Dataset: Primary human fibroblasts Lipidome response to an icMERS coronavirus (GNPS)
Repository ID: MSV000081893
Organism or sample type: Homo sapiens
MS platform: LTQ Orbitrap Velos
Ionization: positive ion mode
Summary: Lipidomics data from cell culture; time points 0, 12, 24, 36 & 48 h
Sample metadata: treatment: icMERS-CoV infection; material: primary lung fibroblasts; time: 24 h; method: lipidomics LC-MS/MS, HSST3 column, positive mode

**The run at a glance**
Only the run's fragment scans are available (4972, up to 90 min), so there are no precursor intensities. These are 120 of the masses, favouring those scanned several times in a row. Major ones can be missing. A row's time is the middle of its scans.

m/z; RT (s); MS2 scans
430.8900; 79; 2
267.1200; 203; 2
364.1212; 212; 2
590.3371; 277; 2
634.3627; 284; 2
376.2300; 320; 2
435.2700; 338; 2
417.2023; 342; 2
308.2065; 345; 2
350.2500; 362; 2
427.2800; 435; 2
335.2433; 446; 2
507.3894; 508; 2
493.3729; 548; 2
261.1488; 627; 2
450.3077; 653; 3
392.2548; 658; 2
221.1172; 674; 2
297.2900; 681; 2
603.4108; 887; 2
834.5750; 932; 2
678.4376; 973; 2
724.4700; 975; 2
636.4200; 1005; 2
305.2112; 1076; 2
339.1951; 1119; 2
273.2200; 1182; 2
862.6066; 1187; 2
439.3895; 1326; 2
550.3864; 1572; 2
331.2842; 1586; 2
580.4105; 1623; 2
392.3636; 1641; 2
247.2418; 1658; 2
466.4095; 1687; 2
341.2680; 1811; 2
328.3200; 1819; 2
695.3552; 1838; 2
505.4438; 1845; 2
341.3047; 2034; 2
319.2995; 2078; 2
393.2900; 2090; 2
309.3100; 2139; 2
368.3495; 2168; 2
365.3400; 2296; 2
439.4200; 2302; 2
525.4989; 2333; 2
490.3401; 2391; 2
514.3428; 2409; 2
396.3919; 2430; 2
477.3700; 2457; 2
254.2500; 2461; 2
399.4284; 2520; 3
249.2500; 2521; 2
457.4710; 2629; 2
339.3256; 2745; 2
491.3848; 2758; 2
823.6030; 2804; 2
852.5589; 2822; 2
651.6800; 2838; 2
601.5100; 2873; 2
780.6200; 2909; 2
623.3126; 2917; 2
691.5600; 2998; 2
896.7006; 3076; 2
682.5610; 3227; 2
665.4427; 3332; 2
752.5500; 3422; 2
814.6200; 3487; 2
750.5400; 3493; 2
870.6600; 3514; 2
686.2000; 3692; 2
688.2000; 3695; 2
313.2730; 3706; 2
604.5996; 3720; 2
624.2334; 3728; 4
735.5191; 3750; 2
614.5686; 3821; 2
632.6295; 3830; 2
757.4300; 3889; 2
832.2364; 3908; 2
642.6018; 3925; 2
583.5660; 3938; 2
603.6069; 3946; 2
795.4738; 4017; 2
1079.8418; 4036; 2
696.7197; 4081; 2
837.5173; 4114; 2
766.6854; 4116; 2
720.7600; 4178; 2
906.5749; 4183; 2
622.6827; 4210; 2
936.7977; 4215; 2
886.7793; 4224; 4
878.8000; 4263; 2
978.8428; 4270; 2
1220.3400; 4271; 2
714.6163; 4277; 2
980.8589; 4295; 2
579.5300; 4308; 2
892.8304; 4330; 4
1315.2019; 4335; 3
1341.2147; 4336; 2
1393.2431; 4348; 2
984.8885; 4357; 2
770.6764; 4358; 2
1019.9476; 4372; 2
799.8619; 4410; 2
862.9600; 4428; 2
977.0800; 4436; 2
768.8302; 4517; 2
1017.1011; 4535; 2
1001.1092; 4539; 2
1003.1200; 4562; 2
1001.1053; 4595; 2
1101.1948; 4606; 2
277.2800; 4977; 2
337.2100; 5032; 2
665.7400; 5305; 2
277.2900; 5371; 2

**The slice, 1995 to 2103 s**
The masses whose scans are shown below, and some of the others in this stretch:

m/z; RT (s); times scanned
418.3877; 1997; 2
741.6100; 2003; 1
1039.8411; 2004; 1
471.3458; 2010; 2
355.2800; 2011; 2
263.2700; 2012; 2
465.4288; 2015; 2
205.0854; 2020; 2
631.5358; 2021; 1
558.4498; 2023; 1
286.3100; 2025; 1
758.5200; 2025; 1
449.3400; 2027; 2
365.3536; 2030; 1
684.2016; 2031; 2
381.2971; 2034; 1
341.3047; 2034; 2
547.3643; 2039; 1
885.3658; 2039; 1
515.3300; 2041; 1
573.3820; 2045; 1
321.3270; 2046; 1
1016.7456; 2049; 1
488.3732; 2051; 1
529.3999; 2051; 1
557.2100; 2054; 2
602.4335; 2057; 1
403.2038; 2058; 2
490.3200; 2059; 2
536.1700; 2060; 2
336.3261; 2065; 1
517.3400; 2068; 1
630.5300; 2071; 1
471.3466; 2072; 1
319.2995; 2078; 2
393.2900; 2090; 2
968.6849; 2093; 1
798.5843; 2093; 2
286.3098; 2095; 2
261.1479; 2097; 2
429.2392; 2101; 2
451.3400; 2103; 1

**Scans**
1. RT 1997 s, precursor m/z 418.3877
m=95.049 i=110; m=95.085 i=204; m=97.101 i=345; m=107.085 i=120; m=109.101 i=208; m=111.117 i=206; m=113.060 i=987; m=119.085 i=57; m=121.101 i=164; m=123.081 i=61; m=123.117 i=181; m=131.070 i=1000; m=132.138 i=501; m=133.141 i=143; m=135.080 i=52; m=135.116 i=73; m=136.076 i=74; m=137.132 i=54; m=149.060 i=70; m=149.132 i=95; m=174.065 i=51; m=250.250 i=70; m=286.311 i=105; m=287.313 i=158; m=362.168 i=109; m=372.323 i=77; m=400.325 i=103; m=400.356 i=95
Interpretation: Low-mass fragments fit 132.138 C7H18NO+, 111.117 C8H15+, 97.101 C7H13+. Tentative formulas, best first: C24H52NO4+ 0.33. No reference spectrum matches.

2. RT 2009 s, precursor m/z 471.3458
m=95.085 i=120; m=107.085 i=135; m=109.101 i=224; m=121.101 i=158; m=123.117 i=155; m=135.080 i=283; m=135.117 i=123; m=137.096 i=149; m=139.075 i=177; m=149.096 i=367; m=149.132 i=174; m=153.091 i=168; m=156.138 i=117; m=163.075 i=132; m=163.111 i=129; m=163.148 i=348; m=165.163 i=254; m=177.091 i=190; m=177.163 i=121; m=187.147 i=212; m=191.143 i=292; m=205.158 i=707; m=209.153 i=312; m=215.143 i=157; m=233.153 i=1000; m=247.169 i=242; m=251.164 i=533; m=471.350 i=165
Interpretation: C30H47O4+; most likely C30H46O4 as [M+H]+. No structure assigned.
Peaks: 95.085: C7H11+; 107.085: C8H11+; 109.101: C8H13+; 121.101: C9H13+; 123.117: C9H15+; 135.080: C9H11O+; 135.117: C10H15+; 137.096: C9H13O+; 139.075: C8H11O2+; 149.096: C10H13O+; 149.132: C11H17+; 153.091: C9H13O2+; 163.075: C10H11O2+; 163.111: C11H15O+; 163.148: C12H19+; 165.163: C12H21+; 177.091: C11H13O2+; 177.163: C13H21+; 187.147: C14H19+; 191.143: C13H19O+; 205.158: C14H21O+; 209.153: C13H21O2+; 215.143: C15H19O+; 233.153: C15H21O2+; 247.169: C16H23O2+; 251.164: C15H23O3+; 471.350: C30H47O4+ precursor

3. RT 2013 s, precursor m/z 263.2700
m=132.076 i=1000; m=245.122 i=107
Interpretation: Tentative composition C14H35N2O2+. This scan alone may not settle the call. Much of the strong signal is not assigned to this ion.

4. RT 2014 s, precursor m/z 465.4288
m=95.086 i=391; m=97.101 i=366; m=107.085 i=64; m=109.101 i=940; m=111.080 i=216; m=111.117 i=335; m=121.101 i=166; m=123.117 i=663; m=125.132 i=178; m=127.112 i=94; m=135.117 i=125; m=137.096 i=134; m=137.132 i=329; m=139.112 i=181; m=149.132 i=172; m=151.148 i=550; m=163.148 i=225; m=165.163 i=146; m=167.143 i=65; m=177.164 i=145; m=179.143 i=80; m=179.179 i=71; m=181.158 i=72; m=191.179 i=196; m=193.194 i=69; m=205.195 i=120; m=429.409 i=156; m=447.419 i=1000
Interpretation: Composition C30H57O3+; not identified further.
Peaks: 95.086: C7H11+; 97.101: C7H13+; 107.085: C8H11+; 109.101: C8H13+; 111.080: C7H11O+; 111.117: C8H15+; 121.101: C9H13+; 123.117: C9H15+; 125.132: C9H17+; 127.112: C8H15O+; 135.117: C10H15+; 137.096: C9H13O+; 137.132: C10H17+; 139.112: C9H15O+; 149.132: C11H17+; 151.148: C11H19+; 163.148: C12H19+; 165.163: C12H21+; 167.143: C11H19O+; 177.164: C13H21+; 179.143: C12H19O+; 179.179: C13H23+; 181.158: C12H21O+; 191.179: C14H23+; 193.194: C14H25+; 205.195: C15H25+; 429.409: C30H53O+ loss of 2 H2O; 447.419: C30H55O2+ loss of H2O

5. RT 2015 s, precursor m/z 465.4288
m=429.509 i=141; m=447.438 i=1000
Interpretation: Composition C30H57O3+; not identified further. This scan alone may not settle the call. Much of the strong signal is not assigned to this ion.

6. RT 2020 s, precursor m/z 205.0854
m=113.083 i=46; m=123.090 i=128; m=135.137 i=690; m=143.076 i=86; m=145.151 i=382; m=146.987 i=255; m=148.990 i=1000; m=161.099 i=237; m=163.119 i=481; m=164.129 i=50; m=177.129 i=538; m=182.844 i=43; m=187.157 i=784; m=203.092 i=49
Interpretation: Composition C12H13O3+; not identified further. This scan alone may not settle the call. Much of the strong signal is not assigned to this ion.

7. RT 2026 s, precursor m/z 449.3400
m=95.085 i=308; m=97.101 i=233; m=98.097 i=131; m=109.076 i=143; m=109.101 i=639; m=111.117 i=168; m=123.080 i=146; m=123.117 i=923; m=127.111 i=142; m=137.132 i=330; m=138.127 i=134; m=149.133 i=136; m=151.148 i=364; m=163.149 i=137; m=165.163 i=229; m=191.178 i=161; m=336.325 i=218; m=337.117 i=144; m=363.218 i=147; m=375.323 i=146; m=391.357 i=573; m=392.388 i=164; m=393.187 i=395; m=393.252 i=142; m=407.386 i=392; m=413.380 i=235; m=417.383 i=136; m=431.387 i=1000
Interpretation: Low-mass fragments fit 163.149 C12H19+, 149.133 C11H17+, 111.117 C8H15+, 98.097 C6H12N+, 97.101 C7H13+. No confident formula. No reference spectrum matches.

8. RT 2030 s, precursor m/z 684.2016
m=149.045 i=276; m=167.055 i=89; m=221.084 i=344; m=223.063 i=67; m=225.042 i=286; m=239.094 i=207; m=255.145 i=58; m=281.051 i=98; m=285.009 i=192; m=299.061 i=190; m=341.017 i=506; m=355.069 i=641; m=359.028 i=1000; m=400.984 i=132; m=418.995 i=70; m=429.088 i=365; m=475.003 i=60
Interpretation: Reads as siloxane background ion.

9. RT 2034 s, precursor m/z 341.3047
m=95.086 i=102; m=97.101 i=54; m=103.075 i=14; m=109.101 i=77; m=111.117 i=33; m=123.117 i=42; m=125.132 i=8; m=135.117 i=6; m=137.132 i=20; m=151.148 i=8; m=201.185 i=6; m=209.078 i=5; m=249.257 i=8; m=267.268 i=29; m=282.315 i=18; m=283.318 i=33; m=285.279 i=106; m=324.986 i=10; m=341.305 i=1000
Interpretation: Probably MG 18:0, C21H42O4, as [M+H-H2O]+.
Peaks: 95.086: C7H11+; 97.101: C7H13+; 103.075: C5H11O2+; 109.101: C8H13+; 111.117: C8H15+; 123.117: C9H15+; 125.132: C9H17+; 135.117: C10H15+; 137.132: C10H17+; 151.148: C11H19+; 201.185: C12H25O2+; 249.257: C18H33+ loss of C3H8O3; 267.268: C18H35O+ loss of C3H6O2; 285.279: C18H37O2+ loss of C3H4O; 341.305: C21H41O3+ precursor

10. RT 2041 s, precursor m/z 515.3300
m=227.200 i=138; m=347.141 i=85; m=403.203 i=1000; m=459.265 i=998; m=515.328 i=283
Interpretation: C31H48O4P+; most likely C31H47O4P as [M+H]+. No structure assigned.
Peaks: 347.141: C19H24O4P+; 403.203: C23H32O4P+; 459.265: C27H40O4P+ loss of C4H8; 515.328: C31H48O4P+ precursor

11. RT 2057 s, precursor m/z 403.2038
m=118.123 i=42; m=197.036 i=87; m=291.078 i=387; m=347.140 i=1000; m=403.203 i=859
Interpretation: Tentative composition C23H32O4P+.
Peaks: 197.036: C9H10O3P+; 291.078: C15H16O4P+; 347.140: C19H24O4P+ loss of C4H8; 403.203: C23H32O4P+ precursor
Ranked candidates for C23H31O4P [M+H]+: Cc1cc2c(c(C(C)(C)C)c1)OP(=O)(O)Oc1c(cc(C)cc1C(C)(C)C)C2 0.16; something else 0.84

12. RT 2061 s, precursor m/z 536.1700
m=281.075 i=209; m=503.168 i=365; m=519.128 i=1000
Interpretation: Reads as siloxane background ion. This scan alone may not settle the call.

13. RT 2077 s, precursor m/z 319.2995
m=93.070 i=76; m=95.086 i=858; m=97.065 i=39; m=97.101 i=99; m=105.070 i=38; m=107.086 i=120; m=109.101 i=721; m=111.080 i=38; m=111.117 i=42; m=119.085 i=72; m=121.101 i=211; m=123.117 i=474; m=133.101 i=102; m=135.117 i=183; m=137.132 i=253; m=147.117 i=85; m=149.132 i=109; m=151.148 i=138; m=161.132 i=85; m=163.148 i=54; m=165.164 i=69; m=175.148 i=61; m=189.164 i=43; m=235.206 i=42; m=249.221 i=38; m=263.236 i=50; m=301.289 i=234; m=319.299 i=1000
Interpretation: Composition C22H39O+; not identified further. Likely class: Fatty Acyls.
Peaks: 93.070: C7H9+; 95.086: C7H11+; 97.065: C6H9O+; 97.101: C7H13+; 105.070: C8H9+; 107.086: C8H11+; 109.101: C8H13+; 111.080: C7H11O+; 111.117: C8H15+; 119.085: C9H11+; 121.101: C9H13+; 123.117: C9H15+; 133.101: C10H13+; 135.117: C10H15+; 137.132: C10H17+; 147.117: C11H15+; 149.132: C11H17+; 151.148: C11H19+; 161.132: C12H17+; 163.148: C12H19+; 165.164: C12H21+; 175.148: C13H19+; 189.164: C14H21+; 235.206: C16H27O+ loss of C6H12; 249.221: C17H29O+ loss of C5H10; 263.236: C18H31O+ loss of C4H8; 301.289: C22H37+ loss of H2O; 319.299: C22H39O+ precursor

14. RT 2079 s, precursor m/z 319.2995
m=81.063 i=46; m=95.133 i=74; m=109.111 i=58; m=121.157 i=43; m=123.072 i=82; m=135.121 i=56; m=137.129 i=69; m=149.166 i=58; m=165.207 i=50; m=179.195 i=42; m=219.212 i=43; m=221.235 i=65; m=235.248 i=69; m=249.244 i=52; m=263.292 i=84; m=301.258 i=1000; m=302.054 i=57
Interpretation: Composition C22H39O+; not identified further. This scan alone may not settle the call. Much of the strong signal is not assigned to this ion.

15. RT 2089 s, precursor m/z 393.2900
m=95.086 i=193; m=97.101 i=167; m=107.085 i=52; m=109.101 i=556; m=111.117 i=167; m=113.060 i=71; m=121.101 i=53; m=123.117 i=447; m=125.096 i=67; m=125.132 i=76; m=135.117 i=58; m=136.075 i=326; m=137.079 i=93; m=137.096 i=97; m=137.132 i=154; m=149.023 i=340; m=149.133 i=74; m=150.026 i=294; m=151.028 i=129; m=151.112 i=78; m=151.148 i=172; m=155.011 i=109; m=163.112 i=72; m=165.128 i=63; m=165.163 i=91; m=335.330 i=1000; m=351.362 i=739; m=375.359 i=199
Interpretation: Low-mass fragments fit 151.148 C11H19+, 149.133 C11H17+, 137.132 C10H17+, 125.132 C9H17+, 121.101 C9H13+, 111.117 C8H15+, 97.101 C7H13+, 95.086 C7H11+. No confident formula. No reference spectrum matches.

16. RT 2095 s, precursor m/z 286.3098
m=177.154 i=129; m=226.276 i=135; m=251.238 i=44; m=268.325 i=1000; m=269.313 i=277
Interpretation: Tentative composition C18H40NO+. This scan alone may not settle the call.

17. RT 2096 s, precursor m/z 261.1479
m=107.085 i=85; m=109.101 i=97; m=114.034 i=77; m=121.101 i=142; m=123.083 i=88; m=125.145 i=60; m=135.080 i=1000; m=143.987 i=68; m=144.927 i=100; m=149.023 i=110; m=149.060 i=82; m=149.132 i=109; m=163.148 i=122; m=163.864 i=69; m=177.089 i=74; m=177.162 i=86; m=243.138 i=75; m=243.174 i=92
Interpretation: Composition C16H21O3+; not identified further.
Peaks: 107.085: C8H11+; 109.101: C8H13+; 121.101: C9H13+; 135.080: C9H11O+; 149.023: C8H5O3+; 149.060: C9H9O2+; 149.132: C11H17+; 163.148: C12H19+ loss of C4H2O3; 177.089: C11H13O2+ loss of C5H8O; 177.162: C13H21+ loss of C3O3; 243.138: C16H19O2+ loss of H2O

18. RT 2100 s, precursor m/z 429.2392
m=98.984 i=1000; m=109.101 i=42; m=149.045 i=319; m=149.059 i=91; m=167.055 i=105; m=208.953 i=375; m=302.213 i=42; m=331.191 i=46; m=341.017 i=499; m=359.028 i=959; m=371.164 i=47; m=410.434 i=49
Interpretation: Reads as siloxane background ion.

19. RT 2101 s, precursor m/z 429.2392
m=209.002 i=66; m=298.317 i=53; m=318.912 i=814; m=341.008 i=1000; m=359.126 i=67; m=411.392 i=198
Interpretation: Reads as siloxane background ion. This scan alone may not settle the call.

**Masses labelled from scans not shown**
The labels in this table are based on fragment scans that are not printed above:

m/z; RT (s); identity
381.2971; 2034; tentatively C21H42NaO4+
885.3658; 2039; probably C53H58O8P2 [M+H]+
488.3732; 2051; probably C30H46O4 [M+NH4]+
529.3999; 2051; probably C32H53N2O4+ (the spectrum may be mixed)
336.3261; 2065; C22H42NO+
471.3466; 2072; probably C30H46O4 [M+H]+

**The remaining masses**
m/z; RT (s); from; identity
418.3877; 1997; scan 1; unknown
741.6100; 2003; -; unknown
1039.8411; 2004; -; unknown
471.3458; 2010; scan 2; probably C30H46O4 [M+H]+
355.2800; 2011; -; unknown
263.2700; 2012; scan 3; tentatively C14H35N2O2+ (the spectrum may be mixed)
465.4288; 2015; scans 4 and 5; C30H57O3+
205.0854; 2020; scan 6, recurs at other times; probably C12H13O3+ (the spectrum may be mixed) (perhaps background, or a peak's tail)
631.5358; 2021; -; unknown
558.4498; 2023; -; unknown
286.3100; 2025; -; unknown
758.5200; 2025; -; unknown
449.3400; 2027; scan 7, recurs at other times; unknown (perhaps background, or a peak's tail)
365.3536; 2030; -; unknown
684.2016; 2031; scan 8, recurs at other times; probably a siloxane background ion (perhaps background, or a peak's tail)
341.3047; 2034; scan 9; likely MG 18:0, C21H42O4 [M+H-H2O]+
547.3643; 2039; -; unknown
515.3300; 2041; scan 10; probably C31H47O4P [M+H]+
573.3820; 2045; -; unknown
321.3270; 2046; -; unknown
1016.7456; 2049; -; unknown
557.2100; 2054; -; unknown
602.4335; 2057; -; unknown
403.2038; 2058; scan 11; tentatively C23H32O4P+
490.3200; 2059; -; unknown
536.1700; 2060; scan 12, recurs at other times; probably a siloxane background ion (perhaps background, or a peak's tail)
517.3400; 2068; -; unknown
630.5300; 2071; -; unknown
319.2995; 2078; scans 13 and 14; C22H39O+
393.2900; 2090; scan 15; unknown
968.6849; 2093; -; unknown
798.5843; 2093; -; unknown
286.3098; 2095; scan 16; tentatively C18H40NO+
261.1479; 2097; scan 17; C16H21O3+
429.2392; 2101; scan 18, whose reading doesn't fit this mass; unknown
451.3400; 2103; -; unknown